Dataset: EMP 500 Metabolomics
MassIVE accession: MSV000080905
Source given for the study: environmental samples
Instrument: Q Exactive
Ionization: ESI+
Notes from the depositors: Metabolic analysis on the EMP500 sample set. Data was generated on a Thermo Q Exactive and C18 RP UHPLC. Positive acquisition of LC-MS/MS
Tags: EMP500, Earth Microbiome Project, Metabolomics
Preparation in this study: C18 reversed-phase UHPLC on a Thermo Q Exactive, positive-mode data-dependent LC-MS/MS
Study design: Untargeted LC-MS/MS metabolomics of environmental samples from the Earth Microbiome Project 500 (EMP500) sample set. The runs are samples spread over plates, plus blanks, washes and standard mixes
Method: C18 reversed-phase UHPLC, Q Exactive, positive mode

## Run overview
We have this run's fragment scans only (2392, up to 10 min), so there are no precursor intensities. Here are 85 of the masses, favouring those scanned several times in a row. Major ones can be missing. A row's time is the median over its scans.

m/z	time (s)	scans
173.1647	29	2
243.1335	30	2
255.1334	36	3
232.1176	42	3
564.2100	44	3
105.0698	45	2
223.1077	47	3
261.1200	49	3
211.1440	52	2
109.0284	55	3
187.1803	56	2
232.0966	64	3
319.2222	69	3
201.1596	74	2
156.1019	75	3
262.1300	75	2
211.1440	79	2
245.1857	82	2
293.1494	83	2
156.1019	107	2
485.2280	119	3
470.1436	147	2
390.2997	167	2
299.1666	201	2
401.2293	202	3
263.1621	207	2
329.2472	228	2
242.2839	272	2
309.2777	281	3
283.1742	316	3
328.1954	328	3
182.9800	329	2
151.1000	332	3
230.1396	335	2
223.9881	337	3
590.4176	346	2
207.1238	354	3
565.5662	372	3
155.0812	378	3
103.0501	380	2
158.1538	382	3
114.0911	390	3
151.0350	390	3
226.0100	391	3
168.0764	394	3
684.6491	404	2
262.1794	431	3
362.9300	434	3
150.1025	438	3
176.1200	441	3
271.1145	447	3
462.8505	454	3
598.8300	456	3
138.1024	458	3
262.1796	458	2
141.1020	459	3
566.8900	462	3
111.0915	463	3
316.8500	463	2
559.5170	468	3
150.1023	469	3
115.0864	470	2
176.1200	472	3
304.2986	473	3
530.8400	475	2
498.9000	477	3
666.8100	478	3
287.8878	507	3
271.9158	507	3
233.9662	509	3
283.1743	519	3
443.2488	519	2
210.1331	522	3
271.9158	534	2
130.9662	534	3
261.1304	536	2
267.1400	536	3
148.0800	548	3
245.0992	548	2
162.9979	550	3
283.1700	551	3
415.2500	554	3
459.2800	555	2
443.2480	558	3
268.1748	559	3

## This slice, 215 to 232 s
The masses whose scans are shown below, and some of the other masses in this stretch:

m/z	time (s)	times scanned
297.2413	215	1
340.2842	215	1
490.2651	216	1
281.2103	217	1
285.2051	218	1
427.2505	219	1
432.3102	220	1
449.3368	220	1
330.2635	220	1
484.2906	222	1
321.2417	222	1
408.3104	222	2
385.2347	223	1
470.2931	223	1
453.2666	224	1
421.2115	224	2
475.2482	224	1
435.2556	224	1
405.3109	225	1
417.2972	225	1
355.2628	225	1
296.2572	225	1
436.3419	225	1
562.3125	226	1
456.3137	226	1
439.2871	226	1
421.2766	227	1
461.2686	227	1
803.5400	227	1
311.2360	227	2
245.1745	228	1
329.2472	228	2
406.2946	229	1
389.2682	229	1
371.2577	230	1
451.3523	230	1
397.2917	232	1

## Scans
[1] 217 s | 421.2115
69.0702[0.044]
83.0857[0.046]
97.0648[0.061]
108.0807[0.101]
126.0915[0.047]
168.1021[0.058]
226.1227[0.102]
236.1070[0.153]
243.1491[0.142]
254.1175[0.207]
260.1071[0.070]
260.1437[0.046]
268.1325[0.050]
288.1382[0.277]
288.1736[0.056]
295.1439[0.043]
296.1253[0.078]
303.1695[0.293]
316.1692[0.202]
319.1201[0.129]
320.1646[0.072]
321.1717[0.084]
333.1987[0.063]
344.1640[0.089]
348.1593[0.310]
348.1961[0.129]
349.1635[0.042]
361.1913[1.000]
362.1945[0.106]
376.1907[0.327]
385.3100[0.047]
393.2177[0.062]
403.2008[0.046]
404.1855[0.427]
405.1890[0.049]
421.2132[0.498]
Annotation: Best ion formula, uncertain: C25H29N2O4+. Estimated probability 0.70.

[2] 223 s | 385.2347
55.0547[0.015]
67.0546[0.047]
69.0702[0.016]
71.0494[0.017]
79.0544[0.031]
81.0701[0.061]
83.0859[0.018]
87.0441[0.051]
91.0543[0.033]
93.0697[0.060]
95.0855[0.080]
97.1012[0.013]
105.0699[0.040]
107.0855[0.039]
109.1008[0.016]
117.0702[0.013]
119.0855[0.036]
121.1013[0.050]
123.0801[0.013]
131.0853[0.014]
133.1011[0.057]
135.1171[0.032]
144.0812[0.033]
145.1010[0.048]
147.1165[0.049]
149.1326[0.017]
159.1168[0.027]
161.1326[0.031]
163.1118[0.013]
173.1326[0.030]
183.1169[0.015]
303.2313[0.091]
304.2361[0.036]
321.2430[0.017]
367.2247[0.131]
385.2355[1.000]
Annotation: Best ion formula, uncertain: C22H34NaO4+. Estimated probability 0.79.

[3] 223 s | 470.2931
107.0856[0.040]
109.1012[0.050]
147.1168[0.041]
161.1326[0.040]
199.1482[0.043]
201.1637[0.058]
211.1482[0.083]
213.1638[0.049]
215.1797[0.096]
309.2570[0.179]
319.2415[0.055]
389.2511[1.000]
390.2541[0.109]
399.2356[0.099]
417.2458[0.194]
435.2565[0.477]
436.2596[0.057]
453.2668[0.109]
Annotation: Best ion formula, uncertain: C25H44NO5S+. Estimated probability 0.73.

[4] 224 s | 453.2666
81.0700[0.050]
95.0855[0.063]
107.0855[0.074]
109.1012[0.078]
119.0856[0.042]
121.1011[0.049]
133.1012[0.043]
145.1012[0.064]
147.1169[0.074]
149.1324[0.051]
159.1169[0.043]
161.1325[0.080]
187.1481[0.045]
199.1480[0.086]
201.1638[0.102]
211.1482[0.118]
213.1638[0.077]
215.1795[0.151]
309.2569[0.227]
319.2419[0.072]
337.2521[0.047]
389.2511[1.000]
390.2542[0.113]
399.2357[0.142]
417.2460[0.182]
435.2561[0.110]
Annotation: Best ion formula, uncertain: C25H41O5S+. Estimated probability 0.51.

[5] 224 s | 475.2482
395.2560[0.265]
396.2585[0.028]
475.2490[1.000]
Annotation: Best ion formula, uncertain: C25H40NaO5S+. Another ion of the same compound would help confirm this. Estimated probability 0.72.

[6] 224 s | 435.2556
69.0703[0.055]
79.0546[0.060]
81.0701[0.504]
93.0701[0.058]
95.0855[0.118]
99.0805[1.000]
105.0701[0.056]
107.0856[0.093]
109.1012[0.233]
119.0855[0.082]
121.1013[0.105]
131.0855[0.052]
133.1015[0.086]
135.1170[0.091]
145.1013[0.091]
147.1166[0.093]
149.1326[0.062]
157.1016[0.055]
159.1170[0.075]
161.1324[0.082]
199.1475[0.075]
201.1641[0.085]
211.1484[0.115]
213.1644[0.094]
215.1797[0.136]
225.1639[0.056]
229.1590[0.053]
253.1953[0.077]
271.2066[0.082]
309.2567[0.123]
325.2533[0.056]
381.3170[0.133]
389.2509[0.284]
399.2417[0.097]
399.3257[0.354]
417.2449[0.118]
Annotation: Best ion formula, uncertain: C25H39O4S+. Estimated probability 0.57.

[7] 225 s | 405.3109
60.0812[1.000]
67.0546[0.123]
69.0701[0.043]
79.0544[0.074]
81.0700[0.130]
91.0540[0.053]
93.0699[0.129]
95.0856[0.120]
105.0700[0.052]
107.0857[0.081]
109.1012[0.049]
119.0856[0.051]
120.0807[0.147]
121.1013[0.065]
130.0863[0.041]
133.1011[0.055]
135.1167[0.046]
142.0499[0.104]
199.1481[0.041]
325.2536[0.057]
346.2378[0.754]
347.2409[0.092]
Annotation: Best ion formula, uncertain: C24H41N2O3+. Estimated probability 0.70.

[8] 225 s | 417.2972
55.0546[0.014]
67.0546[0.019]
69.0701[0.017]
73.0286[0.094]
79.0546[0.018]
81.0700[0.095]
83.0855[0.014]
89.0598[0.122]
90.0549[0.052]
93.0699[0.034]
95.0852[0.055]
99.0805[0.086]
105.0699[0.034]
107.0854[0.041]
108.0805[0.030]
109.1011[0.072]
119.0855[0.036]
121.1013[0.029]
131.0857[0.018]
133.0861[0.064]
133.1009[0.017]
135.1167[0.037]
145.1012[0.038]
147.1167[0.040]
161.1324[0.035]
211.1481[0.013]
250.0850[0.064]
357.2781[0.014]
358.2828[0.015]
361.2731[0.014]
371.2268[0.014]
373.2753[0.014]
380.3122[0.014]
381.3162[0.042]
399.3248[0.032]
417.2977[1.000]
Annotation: The ion is C24H42NaO4+. Another ion of the same compound would help confirm this. Estimated probability 0.92.

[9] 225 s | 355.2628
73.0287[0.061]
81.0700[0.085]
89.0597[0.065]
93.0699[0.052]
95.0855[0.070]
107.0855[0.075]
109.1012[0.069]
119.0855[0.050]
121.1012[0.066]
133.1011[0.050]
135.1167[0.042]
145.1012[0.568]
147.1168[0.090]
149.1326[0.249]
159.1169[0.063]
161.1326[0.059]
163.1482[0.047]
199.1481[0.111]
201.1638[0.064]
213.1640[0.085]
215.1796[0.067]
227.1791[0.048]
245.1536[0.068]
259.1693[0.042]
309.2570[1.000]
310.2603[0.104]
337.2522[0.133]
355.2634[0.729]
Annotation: The ion is C24H35O2+. Estimated probability 1.00. Likely class: Steroids and steroid derivatives.

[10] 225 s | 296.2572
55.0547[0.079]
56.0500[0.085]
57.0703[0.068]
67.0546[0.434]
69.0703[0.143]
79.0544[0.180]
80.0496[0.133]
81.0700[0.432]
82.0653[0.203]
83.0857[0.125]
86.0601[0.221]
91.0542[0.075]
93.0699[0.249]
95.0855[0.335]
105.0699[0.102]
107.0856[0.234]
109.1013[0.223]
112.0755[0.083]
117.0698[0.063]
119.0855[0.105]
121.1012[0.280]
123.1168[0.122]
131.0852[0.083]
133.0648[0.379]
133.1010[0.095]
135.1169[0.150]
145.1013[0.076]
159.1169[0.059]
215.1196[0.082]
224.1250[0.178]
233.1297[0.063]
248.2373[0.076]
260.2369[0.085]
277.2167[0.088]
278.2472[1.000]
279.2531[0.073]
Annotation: Likely formula C18H33NO2 ([M+H]+, ion C18H34NO2+). Estimated probability 0.93.

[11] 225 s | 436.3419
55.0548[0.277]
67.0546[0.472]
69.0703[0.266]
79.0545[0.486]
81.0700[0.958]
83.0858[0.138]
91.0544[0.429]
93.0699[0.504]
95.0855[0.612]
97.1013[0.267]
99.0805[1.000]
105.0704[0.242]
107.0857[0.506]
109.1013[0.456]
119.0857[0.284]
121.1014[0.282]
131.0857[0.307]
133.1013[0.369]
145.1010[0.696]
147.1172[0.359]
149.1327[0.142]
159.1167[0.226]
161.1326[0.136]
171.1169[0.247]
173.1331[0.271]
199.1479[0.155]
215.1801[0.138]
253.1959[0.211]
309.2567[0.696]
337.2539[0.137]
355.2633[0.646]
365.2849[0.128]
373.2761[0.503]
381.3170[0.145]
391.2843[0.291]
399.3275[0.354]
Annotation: Likely formula C26H42O4 ([M+NH4]+, ion C26H46NO4+). Estimated probability 0.86.

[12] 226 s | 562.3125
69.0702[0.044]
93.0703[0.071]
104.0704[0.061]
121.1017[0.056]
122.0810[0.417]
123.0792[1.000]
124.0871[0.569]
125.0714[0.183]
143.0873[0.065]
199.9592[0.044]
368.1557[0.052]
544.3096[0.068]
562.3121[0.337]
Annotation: Small ions: 125.0714 C6H9N2O+, 124.0871 C6H10N3+, 122.0810 C4H12NO3+, 104.0704 C4H10NO2+, 93.0703 C7H9+.

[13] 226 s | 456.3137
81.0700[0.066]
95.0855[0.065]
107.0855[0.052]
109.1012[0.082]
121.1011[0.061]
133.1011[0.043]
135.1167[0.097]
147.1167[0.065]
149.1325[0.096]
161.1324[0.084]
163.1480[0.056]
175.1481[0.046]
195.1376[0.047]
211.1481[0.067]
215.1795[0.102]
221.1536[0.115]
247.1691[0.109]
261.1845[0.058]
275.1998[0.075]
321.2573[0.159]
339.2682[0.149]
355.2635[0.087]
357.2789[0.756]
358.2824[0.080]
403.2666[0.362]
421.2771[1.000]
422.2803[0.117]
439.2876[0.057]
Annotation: Likely formula C25H42O4S ([M+NH4]+, ion C25H46NO4S+). Estimated probability 0.78.

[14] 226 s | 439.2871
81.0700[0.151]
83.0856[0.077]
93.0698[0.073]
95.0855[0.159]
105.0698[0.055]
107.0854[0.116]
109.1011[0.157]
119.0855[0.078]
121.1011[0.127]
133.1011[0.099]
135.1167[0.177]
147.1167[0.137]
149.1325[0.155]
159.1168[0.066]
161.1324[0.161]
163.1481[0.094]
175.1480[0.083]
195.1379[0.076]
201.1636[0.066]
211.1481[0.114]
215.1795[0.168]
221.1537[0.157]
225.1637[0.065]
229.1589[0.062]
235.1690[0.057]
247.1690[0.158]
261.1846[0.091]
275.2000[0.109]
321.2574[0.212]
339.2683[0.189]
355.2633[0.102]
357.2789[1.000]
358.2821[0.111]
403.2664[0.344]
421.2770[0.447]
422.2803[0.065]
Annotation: Appears at about the same time as scan 13, and the two masses fit one molecule, C25H42O4S, as [M+NH4]+ there and [M+H]+ here. So this ion is probably C25H43O4S+.

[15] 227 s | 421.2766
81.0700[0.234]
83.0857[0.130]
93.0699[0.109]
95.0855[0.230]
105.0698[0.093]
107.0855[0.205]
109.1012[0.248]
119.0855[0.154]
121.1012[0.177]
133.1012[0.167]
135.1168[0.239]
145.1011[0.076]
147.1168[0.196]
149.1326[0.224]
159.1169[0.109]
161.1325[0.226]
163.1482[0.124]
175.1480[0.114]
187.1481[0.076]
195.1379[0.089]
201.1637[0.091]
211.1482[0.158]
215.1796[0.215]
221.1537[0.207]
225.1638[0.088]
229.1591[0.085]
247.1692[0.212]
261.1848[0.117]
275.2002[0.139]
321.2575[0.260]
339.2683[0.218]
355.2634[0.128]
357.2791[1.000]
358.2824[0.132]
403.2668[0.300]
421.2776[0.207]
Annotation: Elutes with scan 13, and the two masses fit one molecule, C25H42O4S, as [M+NH4]+ there and [M+H-H2O]+ here. From this scan alone: Formula candidates: C25H41O3S+, score 0.73. Neutral losses: H2O to 403.2668. Small ions: 161.1325 C12H17+, 135.1168 C10H15+, 109.1012 C8H13+, 95.0855 C7H11+, 81.0700 C6H9+.

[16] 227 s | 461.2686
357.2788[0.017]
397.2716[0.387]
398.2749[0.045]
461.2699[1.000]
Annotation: Elutes with scan 13, and the two masses fit one molecule, C25H42O4S, as [M+NH4]+ there and [M+Na]+ here. That would make the ion C25H42NaO4S+.

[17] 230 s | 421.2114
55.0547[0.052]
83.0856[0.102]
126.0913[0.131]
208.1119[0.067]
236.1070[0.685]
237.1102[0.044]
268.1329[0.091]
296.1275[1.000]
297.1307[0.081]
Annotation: Formula candidates: C25H29N2O4+, score 0.58. The first would be C25H28N2O4 as [M+H]+. Small ions: 126.0913 C7H12NO+, 83.0856 C6H11+, 55.0547 C4H7+.

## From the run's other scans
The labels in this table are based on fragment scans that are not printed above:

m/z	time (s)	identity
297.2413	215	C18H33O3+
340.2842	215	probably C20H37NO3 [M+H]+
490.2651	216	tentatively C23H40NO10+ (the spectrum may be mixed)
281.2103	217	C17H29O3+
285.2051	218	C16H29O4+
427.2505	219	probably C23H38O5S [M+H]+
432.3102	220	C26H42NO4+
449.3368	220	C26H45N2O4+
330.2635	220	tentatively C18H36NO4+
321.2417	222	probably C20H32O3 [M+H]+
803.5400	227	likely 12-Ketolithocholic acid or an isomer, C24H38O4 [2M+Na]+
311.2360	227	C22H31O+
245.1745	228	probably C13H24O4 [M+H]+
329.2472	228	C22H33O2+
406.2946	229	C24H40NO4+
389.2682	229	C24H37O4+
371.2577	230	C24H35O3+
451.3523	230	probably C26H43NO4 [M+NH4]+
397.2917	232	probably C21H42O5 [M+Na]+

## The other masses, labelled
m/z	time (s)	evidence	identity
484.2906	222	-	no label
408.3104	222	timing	probably [M+NH4]+ of the molecule that gives 803.5400 (likely 12-Ketolithocholic acid or an isomer)
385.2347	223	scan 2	tentatively C22H34NaO4+
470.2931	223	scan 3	tentatively C25H44NO5S+
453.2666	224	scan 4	tentatively C25H41O5S+
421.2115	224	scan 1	tentatively C25H29N2O4+
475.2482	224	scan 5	tentatively C25H40NaO5S+
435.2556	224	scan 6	tentatively C25H39O4S+
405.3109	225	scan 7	tentatively C24H41N2O3+
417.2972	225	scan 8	probably C24H42NaO4+
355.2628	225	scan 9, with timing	probably [M+H-2H2O]+ of the molecule that gives 803.5400 (likely 12-Ketolithocholic acid or an isomer)
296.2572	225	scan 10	probably C18H33NO2 [M+H]+
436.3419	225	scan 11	probably C26H42O4 [M+NH4]+
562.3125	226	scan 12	no label
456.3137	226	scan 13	probably C25H42O4S [M+NH4]+
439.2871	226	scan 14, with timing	probably [M+H]+ of the molecule that gives 456.3137 (C25H42O4S)
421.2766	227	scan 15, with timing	probably [M+H-H2O]+ of the molecule that gives 456.3137 (C25H42O4S)
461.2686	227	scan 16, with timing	probably [M+Na]+ of the molecule that gives 456.3137 (C25H42O4S)

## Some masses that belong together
- At 226 s, 4 masses probably come from one molecule, C25H42O4S: 456.3137 [M+NH4]+, 439.2871 [M+H]+, 461.2686 [M+Na]+ and 421.2766 [M+H-H2O]+.
- At 227 s, 3 masses probably come from one molecule, likely 12-Ketolithocholic acid or an isomer (C24H38O4): 803.5400 [2M+Na]+, 408.3104 [M+NH4]+ and 355.2628 [M+H-2H2O]+.